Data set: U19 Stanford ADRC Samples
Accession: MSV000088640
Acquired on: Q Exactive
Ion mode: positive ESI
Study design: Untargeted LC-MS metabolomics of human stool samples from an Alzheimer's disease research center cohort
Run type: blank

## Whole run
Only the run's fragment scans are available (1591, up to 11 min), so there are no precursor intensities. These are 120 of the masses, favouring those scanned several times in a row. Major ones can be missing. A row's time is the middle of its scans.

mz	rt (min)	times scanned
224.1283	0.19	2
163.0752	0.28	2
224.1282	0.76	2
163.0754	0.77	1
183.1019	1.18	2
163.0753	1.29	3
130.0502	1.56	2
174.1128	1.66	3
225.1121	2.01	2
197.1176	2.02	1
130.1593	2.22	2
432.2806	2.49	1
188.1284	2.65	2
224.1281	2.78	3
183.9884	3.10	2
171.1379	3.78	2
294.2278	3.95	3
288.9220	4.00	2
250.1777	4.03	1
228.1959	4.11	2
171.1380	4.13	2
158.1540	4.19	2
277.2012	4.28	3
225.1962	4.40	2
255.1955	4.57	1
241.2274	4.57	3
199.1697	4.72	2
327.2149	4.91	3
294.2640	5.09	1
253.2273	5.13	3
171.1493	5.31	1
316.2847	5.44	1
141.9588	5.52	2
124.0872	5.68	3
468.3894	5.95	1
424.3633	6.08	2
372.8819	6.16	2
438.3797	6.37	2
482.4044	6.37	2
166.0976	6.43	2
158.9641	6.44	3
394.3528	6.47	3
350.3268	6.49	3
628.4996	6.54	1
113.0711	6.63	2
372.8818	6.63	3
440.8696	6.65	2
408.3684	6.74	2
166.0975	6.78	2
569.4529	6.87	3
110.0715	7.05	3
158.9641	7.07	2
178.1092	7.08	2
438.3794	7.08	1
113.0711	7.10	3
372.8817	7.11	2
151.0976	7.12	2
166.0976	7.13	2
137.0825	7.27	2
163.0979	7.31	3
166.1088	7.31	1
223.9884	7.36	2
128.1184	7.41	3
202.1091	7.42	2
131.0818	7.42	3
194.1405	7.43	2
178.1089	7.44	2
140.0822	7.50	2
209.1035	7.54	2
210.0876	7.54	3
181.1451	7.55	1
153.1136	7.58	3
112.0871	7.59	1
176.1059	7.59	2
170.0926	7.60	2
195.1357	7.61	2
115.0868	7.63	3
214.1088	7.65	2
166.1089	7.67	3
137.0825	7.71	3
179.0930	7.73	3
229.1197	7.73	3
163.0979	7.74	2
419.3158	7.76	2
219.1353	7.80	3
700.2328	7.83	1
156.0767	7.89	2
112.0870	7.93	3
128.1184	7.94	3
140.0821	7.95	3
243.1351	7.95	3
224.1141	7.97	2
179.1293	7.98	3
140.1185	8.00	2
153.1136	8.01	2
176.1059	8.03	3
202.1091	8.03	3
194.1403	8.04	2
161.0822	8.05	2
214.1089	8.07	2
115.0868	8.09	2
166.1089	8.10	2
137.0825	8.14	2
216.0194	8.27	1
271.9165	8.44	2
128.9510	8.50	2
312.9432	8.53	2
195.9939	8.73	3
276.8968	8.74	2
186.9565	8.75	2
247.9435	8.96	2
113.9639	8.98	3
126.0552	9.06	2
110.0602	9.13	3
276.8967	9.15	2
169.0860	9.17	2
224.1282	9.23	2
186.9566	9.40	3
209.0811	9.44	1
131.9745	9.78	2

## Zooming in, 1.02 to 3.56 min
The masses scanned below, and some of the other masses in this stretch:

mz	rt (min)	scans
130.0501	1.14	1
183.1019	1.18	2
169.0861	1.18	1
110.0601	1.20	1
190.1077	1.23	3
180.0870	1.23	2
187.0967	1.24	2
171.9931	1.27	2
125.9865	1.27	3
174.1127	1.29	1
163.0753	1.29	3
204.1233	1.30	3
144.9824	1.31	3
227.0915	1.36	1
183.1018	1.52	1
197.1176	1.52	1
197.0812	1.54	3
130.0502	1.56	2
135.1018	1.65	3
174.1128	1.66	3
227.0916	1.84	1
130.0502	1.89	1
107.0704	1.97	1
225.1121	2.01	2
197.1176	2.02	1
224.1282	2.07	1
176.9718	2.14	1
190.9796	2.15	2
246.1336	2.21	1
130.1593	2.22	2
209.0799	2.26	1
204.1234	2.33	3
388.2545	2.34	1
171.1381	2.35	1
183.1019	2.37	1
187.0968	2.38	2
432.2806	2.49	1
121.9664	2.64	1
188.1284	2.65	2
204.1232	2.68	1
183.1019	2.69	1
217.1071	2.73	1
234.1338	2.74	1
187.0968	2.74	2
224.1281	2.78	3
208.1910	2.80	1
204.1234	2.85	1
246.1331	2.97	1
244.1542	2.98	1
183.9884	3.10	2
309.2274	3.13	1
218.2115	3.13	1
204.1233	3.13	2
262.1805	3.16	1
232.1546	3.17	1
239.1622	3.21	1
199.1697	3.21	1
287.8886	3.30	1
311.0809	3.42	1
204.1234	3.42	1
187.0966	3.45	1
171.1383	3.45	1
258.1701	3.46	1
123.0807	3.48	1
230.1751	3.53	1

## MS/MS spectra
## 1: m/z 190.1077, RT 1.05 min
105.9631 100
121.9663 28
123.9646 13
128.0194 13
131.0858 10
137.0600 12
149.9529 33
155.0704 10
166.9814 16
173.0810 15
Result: Tentative composition C8H16NO4+. Much of the strong signal is not assigned to this ion.

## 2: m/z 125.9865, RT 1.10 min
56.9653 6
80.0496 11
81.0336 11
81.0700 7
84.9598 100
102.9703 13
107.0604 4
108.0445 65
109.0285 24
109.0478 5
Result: Likely calcium adduct ion: CaC3H4NO2+. Estimated probability 0.65.

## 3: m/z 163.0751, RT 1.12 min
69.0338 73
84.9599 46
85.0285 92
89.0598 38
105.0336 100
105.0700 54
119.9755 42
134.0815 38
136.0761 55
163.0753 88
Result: Neutral losses: C6H6 to 85.0285. Small ions: 105.0700 C8H9+, 85.0285 C4H5O2+, 69.0338 C4H5O+.

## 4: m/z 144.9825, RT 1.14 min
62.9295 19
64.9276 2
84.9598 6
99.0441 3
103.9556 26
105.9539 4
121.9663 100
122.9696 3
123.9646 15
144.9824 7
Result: Likely inorganic or metal-containing ion. Estimated probability 0.80.

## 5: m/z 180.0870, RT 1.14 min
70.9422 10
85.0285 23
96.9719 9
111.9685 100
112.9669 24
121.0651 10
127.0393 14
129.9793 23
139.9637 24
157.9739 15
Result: Ion C6H14NO5+, likely [M+NH4]+ of C6H10O5; structure open. Much of the strong signal is not assigned to this ion.

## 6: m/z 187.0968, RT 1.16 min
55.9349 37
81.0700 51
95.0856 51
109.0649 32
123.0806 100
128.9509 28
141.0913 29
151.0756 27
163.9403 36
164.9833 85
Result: The ion is C9H15O4+. Estimated probability 0.97.
Possible structures for C9H14O4 [M+H]+ (probability):
10% 5-(2-Methylpropyl)tetrahydro-2-oxo-3-furancarboxylic acid, CC(C)CC1CC(C(=O)O)C(=O)O1
5% 1,1-Cyclopentanediacetic acid, O=C(O)CC1(CC(=O)O)CCCC1
3% CCC1(O)CC2CC(=O)OC2C1O
82% not listed
Peak formulas, by exact mass:
151.0756: C9H11O2+ loss of 2 H2O
141.0913: C8H13O2+ loss of CH2O2
123.0806: C8H11O+ loss of CH2O2 + H2O
109.0649: C7H9O+ loss of C2H6O3
95.0856: C7H11+ loss of C2H4O4
81.0700: C6H9+

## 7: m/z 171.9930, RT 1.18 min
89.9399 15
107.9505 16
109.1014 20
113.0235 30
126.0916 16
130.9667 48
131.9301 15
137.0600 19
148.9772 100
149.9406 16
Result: Likely inorganic or metal-containing ion. This scan alone may not settle the call. Estimated probability 0.78.

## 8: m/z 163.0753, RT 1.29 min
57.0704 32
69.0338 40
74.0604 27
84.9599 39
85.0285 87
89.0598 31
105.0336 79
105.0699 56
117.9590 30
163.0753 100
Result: The ion is C10H11O2+. Estimated probability 0.99.
Possible structures for C10H10O2 [M+H]+ (probability):
23% Benzoylacetone, CC(=O)CC(=O)c1ccccc1
3% 4-phenyl-1,6-dioxaspiro[2.3]hexane, c1ccc(C2COC23CO3)cc1
74% not listed
Peak formulas, by exact mass:
163.0753: precursor
105.0699: C8H9+ loss of C2H2O2
105.0336: C7H5O+ loss of C3H6O
85.0285: C4H5O2+ loss of C6H6
69.0338: C4H5O+ loss of C6H6O

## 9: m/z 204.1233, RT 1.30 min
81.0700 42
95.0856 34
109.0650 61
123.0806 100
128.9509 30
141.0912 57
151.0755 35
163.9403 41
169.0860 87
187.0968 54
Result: The ion is C9H18NO4+. Estimated probability 1.00.
Peak formulas, by exact mass:
187.0968: C9H15O4+ loss of NH3
169.0860: C9H13O3+ loss of H2O + NH3
151.0755: C9H11O2+ loss of 2 H2O + NH3
141.0912: C8H13O2+ loss of CH5NO2
123.0806: C8H11O+
109.0650: C7H9O+
95.0856: C7H11+
81.0700: C6H9+

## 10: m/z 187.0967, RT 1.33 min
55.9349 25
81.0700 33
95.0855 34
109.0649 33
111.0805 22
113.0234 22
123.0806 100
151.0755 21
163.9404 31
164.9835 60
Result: Ion C9H15O4+, likely [M+H]+ of C9H14O4; structure open. Estimated probability 0.92.
Peak formulas, by exact mass:
151.0755: C9H11O2+ loss of 2 H2O
123.0806: C8H11O+ loss of CH2O2 + H2O
113.0234: C5H5O3+ loss of C4H10O
111.0805: C7H11O+ loss of C2H4O3
109.0649: C7H9O+ loss of C2H6O3
95.0855: C7H11+ loss of C2H4O4
81.0700: C6H9+

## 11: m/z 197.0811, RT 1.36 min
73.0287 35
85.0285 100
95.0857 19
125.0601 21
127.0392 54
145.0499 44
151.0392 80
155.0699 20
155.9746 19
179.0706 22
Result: Best formula C10H12O4 as [M+H]+; not identified further.
Peak formulas, by exact mass:
179.0706: C10H11O3+ loss of H2O
155.0699: C8H11O3+ loss of C2H2O
151.0392: C8H7O3+ loss of C2H6O
145.0499: C6H9O4+ loss of C4H4
127.0392: C6H7O3+ loss of C4H6O
125.0601: C7H9O2+ loss of C3H4O2
95.0857: C7H11+
85.0285: C4H5O2+
73.0287: C3H5O2+

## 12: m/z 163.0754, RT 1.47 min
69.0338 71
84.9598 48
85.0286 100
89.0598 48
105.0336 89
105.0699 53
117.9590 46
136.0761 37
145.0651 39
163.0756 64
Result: The ion is C10H11O2+. Estimated probability 0.99.
Possible structures for C10H10O2 [M+H]+ (probability):
23% Benzoylacetone, CC(=O)CC(=O)c1ccccc1
4% 1,7-bis(ethenyl)-3,8-dioxatricyclo[5.1.0.02,4]oct-5-ene, C=CC12C=CC3OC3C1(C=C)O2
4% 4-phenylbut-3-enoic acid, O=C(O)CC=Cc1ccccc1
69% not listed
Peak formulas, by exact mass:
163.0756: precursor
145.0651: C10H9O+ loss of H2O
105.0699: C8H9+ loss of C2H2O2
105.0336: C7H5O+ loss of C3H6O
85.0286: C4H5O2+ loss of C6H6
69.0338: C4H5O+ loss of C6H6O

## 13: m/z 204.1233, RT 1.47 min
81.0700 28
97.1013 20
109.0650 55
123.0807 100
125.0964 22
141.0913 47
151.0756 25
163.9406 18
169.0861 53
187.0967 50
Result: The ion is C9H18NO4+. Estimated probability 1.00.
Peak formulas, by exact mass:
187.0967: C9H15O4+ loss of NH3
169.0861: C9H13O3+ loss of H2O + NH3
151.0756: C9H11O2+ loss of 2 H2O + NH3
141.0913: C8H13O2+ loss of CH5NO2
125.0964: C8H13O+ loss of CH5NO3
123.0807: C8H11O+
109.0650: C7H9O+
97.1013: C7H13+
81.0700: C6H9+

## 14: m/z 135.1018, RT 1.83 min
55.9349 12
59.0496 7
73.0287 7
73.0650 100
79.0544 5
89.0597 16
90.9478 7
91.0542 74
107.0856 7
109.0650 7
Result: Ion C6H15O3+, likely [M+H]+ of C6H14O3; structure open. Estimated probability 0.95.
Possible structures for C6H14O3 [M+H]+ (probability):
63% 2-(2-Ethoxyethoxy)ethanol, CCOCCOCCO
37% not listed
Peak formulas, by exact mass:
89.0597: C4H9O2+ loss of C2H6O
73.0650: C4H9O+ loss of C2H6O2
73.0287: C3H5O2+
59.0496: C3H7O+ loss of C3H8O2

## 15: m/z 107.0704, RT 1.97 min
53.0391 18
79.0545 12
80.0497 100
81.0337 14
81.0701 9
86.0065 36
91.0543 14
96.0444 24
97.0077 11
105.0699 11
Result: Ion C4H11O3+, likely [M+H]+ of C4H10O3; structure open. Much of the strong signal is not assigned to this ion.

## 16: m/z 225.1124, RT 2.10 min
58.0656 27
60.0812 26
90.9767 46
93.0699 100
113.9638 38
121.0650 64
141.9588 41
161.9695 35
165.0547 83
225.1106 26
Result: Ion C12H17O4+, likely [M+H]+ of C12H16O4; structure open. Estimated probability 0.91.
Peak formulas, by exact mass:
225.1106: precursor
165.0547: C9H9O3+ loss of C3H8O
121.0650: C8H9O+
93.0699: C7H9+

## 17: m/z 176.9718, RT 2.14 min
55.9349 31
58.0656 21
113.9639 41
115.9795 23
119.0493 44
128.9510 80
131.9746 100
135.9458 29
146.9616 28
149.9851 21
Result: Likely inorganic or metal-containing ion. Estimated probability 0.80.

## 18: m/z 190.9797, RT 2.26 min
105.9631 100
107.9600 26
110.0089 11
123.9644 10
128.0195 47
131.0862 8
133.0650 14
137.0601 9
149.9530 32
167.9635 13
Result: Not annotated.

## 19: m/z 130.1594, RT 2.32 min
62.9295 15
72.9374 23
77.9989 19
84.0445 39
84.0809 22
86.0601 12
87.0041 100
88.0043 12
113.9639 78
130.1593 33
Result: Tentative composition C8H20N+. Much of the strong signal is not assigned to this ion.

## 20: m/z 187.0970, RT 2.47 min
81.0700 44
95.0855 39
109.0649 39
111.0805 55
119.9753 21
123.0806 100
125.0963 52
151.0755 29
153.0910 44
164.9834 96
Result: Ion C9H15O4+, likely [M+H]+ of C9H14O4; structure open. Estimated probability 0.91.
Peak formulas, by exact mass:
151.0755: C9H11O2+ loss of 2 H2O
125.0963: C8H13O+ loss of CH2O3
123.0806: C8H11O+ loss of CH2O2 + H2O
111.0805: C7H11O+ loss of C2H4O3
109.0649: C7H9O+ loss of C2H6O3
95.0855: C7H11+ loss of C2H4O4
81.0700: C6H9+

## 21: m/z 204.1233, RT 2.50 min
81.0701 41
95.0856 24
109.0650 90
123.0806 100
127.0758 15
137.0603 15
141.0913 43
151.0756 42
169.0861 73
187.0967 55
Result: The ion is C9H18NO4+. Estimated probability 1.00.
Peak formulas, by exact mass:
187.0967: C9H15O4+ loss of NH3
169.0861: C9H13O3+ loss of H2O + NH3
151.0756: C9H11O2+ loss of 2 H2O + NH3
141.0913: C8H13O2+ loss of CH5NO2
137.0603: C8H9O2+
127.0758: C7H11O2+ loss of C2H7NO2
123.0806: C8H11O+
109.0650: C7H9O+
95.0856: C7H11+
81.0701: C6H9+

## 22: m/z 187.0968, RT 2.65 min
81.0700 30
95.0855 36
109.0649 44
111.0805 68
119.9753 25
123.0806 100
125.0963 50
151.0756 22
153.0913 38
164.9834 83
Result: Ion C9H15O4+, likely [M+H]+ of C9H14O4; structure open. Estimated probability 0.91.
Peak formulas, by exact mass:
151.0756: C9H11O2+ loss of 2 H2O
125.0963: C8H13O+ loss of CH2O3
123.0806: C8H11O+ loss of CH2O2 + H2O
111.0805: C7H11O+ loss of C2H4O3
109.0649: C7H9O+ loss of C2H6O3
95.0855: C7H11+ loss of C2H4O4
81.0700: C6H9+

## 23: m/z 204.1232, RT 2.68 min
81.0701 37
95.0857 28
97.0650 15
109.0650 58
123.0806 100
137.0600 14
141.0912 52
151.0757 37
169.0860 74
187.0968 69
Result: The ion is C9H18NO4+. Estimated probability 1.00.
Peak formulas, by exact mass:
187.0968: C9H15O4+ loss of NH3
169.0860: C9H13O3+ loss of H2O + NH3
151.0757: C9H11O2+ loss of 2 H2O + NH3
141.0912: C8H13O2+ loss of CH5NO2
137.0600: C8H9O2+
123.0806: C8H11O+
109.0650: C7H9O+
97.0650: C6H9O+
95.0857: C7H11+
81.0701: C6H9+

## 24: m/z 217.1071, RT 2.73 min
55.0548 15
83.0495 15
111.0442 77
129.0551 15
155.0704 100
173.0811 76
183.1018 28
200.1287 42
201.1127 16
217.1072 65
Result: Tentative composition C10H17O5+. Estimated probability 0.79.
Peak formulas, by exact mass:
217.1072: precursor
173.0811: C8H13O4+ loss of C2H4O
155.0704: C8H11O3+ loss of C2H6O2
129.0551: C6H9O3+ loss of C4H8O2
111.0442: C6H7O2+
83.0495: C5H7O+
55.0548: C4H7+

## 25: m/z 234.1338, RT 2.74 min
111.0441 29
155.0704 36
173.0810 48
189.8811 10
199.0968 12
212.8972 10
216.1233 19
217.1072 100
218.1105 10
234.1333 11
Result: The ion is C10H20NO5+. Estimated probability 1.00.
Peak formulas, by exact mass:
234.1333: precursor
217.1072: C10H17O5+ loss of NH3
216.1233: C10H18NO4+ loss of H2O
199.0968: C10H15O4+ loss of H2O + NH3
173.0810: C8H13O4+ loss of C2H7NO
155.0704: C8H11O3+
111.0441: C6H7O2+

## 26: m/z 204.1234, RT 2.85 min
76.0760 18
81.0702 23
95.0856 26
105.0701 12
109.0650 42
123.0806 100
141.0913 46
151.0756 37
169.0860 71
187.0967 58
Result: The ion is C9H18NO4+. Estimated probability 1.00.
Peak formulas, by exact mass:
187.0967: C9H15O4+ loss of NH3
169.0860: C9H13O3+ loss of H2O + NH3
151.0756: C9H11O2+ loss of 2 H2O + NH3
141.0913: C8H13O2+ loss of CH5NO2
123.0806: C8H11O+
109.0650: C7H9O+
105.0701: C8H9+
95.0856: C7H11+
81.0702: C6H9+

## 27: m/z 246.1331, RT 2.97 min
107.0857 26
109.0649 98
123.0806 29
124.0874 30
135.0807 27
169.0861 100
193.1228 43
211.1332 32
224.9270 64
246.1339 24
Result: Ion C11H20NO5+, likely [M+NH4]+ of C11H16O5; structure open. Estimated probability 0.91.
Peak formulas, by exact mass:
246.1339: precursor
169.0861: C9H13O3+ loss of C2H7NO2
135.0807: C9H11O+
123.0806: C8H11O+
109.0649: C7H9O+
107.0857: C8H11+

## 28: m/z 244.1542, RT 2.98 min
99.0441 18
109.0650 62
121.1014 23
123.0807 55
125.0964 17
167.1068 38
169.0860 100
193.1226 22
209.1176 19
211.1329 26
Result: The ion is C12H22NO4+. Estimated probability 1.00.
Peak formulas, by exact mass:
209.1176: C12H17O3+ loss of H2O + NH3
169.0860: C9H13O3+ loss of C3H9NO
167.1068: C10H15O2+ loss of C2H7NO2
125.0964: C8H13O+
123.0807: C8H11O+
121.1014: C9H13+
109.0650: C7H9O+
99.0441: C5H7O2+

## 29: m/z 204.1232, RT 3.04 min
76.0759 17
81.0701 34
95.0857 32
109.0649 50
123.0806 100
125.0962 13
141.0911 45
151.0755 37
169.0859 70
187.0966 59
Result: The ion is C9H18NO4+. Estimated probability 1.00.
Peak formulas, by exact mass:
187.0966: C9H15O4+ loss of NH3
169.0859: C9H13O3+ loss of H2O + NH3
151.0755: C9H11O2+ loss of 2 H2O + NH3
141.0911: C8H13O2+ loss of CH5NO2
125.0962: C8H13O+ loss of CH5NO3
123.0806: C8H11O+
109.0649: C7H9O+
95.0857: C7H11+
81.0701: C6H9+

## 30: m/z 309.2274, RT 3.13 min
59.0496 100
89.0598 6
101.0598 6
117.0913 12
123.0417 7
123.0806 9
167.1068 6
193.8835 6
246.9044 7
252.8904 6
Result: Ion C15H33O6+, likely [M+H]+ of C15H32O6; structure open. Estimated probability 0.94. Likely class: Organooxygen compounds.
Possible structures for C15H32O6 [M+H]+ (probability):
28% PPG (5), CC(O)COC(C)COC(C)COC(C)COC(C)CO
8% CC(O)COCC(C)OC(C)COCC(C)OC(C)CO
4% CC(O)COC(C)COCC(C)OCC(C)OCC(C)O
3% OCCCOCCCOCCCOCCCOCCCO
57% not listed
Peak formulas, by exact mass:
167.1068: C10H15O2+
123.0806: C8H11O+
117.0913: C6H13O2+
101.0598: C5H9O2+
89.0598: C4H9O2+
59.0496: C3H7O+

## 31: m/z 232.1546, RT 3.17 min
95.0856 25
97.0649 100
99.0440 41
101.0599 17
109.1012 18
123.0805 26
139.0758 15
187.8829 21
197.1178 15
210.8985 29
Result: Ion C11H22NO4+, likely [M+NH4]+ of C11H18O4; structure open. Estimated probability 0.98.
Peak formulas, by exact mass:
197.1178: C11H17O3+ loss of H2O + NH3
139.0758: C8H11O2+
123.0805: C8H11O+
109.1012: C8H13+
101.0599: C5H9O2+
99.0440: C5H7O2+
97.0649: C6H9O+
95.0856: C7H11+

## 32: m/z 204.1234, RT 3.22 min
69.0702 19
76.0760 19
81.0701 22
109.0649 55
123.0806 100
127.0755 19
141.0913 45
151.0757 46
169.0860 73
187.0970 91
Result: The ion is C9H18NO4+. Estimated probability 1.00.
Peak formulas, by exact mass:
187.0970: C9H15O4+ loss of NH3
169.0860: C9H13O3+ loss of H2O + NH3
151.0757: C9H11O2+ loss of 2 H2O + NH3
141.0913: C8H13O2+ loss of CH5NO2
127.0755: C7H11O2+ loss of C2H7NO2
123.0806: C8H11O+
109.0649: C7H9O+
81.0701: C6H9+
69.0702: C5H9+

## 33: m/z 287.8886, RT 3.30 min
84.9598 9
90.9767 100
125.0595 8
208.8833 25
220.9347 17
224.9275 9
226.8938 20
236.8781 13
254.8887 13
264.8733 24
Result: Likely inorganic or metal-containing ion. Estimated probability 0.80.

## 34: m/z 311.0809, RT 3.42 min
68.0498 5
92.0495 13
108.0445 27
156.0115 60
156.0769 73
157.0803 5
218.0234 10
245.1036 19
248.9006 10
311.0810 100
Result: [M+H]+, C12H14N4O4S, COc1cc(NS(=O)(=O)c2ccc(N)cc2)nc(OC)n1, Sulfadimethoxine [level 2] Ambiguous: Sulfadoxine (COc1ncnc(NS(=O)(=O)c2ccc(N)cc2)c1OC) fits too.
Peak formulas, by exact mass:
311.0810: precursor
245.1036: C12H13N4O2+ loss of H2O2S
218.0234: C6H8N3O4S+ loss of C6H7N
156.0769: C6H10N3O2+
156.0115: C6H6NO2S+
108.0445: C6H6NO+
92.0495: C6H6N+

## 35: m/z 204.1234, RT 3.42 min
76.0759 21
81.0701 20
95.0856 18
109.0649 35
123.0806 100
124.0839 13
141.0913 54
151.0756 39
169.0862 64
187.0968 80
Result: The ion is C9H18NO4+. Estimated probability 1.00.
Peak formulas, by exact mass:
187.0968: C9H15O4+ loss of NH3
169.0862: C9H13O3+ loss of H2O + NH3
151.0756: C9H11O2+ loss of 2 H2O + NH3
141.0913: C8H13O2+ loss of CH5NO2
123.0806: C8H11O+
109.0649: C7H9O+
95.0856: C7H11+
81.0701: C6H9+

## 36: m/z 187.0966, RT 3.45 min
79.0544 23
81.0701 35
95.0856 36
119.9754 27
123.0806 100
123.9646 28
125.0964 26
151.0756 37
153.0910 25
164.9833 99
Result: The ion is C9H15O4+. Estimated probability 0.99.
Peak formulas, by exact mass:
151.0756: C9H11O2+ loss of 2 H2O
125.0964: C8H13O+ loss of CH2O3
123.0806: C8H11O+ loss of CH2O2 + H2O
95.0856: C7H11+ loss of C2H4O4
81.0701: C6H9+
79.0544: C6H7+

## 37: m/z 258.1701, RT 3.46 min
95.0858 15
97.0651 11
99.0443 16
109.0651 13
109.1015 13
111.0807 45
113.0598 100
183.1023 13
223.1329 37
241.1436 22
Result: The ion is C13H24NO4+. Estimated probability 1.00.
Peak formulas, by exact mass:
241.1436: C13H21O4+ loss of NH3
223.1329: C13H19O3+ loss of H2O + NH3
183.1023: C10H15O3+ loss of C3H9NO
113.0598: C6H9O2+
111.0807: C7H11O+
109.1015: C8H13+
109.0651: C7H9O+
99.0443: C5H7O2+
97.0651: C6H9O+
95.0858: C7H11+

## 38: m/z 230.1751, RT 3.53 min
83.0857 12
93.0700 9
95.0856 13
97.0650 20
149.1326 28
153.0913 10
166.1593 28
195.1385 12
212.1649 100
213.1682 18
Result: Ion C12H24NO3+, likely [M+H]+ of C12H23NO3; structure open. Estimated probability 0.93.
Possible structures for C12H23NO3 [M+H]+ (probability):
21% 12-amino-12-oxododecanoic acid, NC(=O)CCCCCCCCCCC(=O)O (in silico)
79% not listed
Peak formulas, by exact mass:
212.1649: C12H22NO2+ loss of H2O
195.1385: C12H19O2+ loss of H2O + NH3
166.1593: C11H20N+ loss of CH2O2 + H2O
153.0913: C9H13O2+
149.1326: C11H17+
97.0650: C6H9O+
95.0856: C7H11+
93.0700: C7H9+
83.0857: C6H11+

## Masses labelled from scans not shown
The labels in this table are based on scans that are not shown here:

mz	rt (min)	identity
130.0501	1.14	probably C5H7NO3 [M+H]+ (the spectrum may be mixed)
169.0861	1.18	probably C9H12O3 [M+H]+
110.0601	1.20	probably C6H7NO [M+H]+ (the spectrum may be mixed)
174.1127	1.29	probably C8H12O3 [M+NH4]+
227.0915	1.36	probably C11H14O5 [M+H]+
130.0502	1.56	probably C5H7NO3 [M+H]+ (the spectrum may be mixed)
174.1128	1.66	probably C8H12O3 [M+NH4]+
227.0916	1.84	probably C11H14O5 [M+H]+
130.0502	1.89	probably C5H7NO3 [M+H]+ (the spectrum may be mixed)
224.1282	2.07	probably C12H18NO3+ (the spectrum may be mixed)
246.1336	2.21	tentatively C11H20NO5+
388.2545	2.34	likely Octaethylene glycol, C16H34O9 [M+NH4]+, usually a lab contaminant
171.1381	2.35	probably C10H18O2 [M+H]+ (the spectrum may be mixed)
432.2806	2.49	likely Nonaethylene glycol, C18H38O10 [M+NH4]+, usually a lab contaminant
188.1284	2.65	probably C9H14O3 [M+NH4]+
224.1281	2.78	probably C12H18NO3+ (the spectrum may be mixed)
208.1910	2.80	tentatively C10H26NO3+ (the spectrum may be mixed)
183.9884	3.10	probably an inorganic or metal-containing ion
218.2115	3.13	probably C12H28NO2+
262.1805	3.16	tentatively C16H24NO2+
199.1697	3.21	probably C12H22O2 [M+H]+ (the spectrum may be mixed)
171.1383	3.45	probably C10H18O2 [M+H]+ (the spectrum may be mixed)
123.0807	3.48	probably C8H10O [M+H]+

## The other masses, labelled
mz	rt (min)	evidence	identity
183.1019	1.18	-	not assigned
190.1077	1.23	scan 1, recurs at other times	tentatively C8H16NO4+ (the spectrum may be mixed) (perhaps background, or a peak's tail)
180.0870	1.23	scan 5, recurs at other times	probably C6H10O5 [M+NH4]+ (the spectrum may be mixed) (perhaps background, or a peak's tail)
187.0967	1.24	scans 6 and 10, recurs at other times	probably C9H14O4 [M+H]+ (perhaps background, or a peak's tail)
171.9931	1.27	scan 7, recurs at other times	probably an inorganic or metal-containing ion (perhaps background, or a peak's tail)
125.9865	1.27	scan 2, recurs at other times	probably a calcium adduct ion (perhaps background, or a peak's tail)
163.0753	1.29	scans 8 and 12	C10H11O2+
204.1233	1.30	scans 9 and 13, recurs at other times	C9H18NO4+ (perhaps background, or a peak's tail)
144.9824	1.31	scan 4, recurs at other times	probably an inorganic or metal-containing ion (perhaps background, or a peak's tail)
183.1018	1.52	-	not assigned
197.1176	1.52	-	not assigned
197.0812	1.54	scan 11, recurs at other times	probably C10H12O4 [M+H]+ (perhaps background, or a peak's tail)
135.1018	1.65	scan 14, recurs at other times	probably C6H14O3 [M+H]+ (perhaps background, or a peak's tail)
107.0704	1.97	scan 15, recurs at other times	probably C4H10O3 [M+H]+ (the spectrum may be mixed) (perhaps background, or a peak's tail)
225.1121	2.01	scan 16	probably C12H16O4 [M+H]+
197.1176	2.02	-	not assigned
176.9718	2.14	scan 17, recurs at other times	probably an inorganic or metal-containing ion (perhaps background, or a peak's tail)
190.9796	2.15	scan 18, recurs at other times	not assigned (perhaps background, or a peak's tail)
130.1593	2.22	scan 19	tentatively C8H20N+ (the spectrum may be mixed)
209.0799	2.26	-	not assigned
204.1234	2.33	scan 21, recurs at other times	C9H18NO4+ (perhaps background, or a peak's tail)
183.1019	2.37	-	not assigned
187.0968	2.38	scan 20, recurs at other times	probably C9H14O4 [M+H]+ (perhaps background, or a peak's tail)
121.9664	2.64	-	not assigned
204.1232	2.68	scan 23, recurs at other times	C9H18NO4+ (perhaps background, or a peak's tail)
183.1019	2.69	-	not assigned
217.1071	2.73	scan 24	tentatively C10H17O5+
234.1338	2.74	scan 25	C10H20NO5+
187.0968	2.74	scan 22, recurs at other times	probably C9H14O4 [M+H]+ (perhaps background, or a peak's tail)
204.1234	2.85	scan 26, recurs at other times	C9H18NO4+ (perhaps background, or a peak's tail)
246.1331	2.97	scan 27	probably C11H16O5 [M+NH4]+
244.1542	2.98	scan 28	C12H22NO4+
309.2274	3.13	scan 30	probably C15H32O6 [M+H]+
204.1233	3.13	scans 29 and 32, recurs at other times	C9H18NO4+ (perhaps background, or a peak's tail)
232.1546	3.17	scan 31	probably C11H18O4 [M+NH4]+
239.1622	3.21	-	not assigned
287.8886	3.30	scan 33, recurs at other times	probably an inorganic or metal-containing ion (perhaps background, or a peak's tail)
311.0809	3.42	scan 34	putatively Sulfadimethoxine or an isomer, C12H14N4O4S [M+H]+, often an added standard
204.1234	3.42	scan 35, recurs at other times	C9H18NO4+ (perhaps background, or a peak's tail)
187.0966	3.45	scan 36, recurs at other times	C9H15O4+ (perhaps background, or a peak's tail)
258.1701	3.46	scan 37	C13H24NO4+
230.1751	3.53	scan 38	probably C12H23NO3 [M+H]+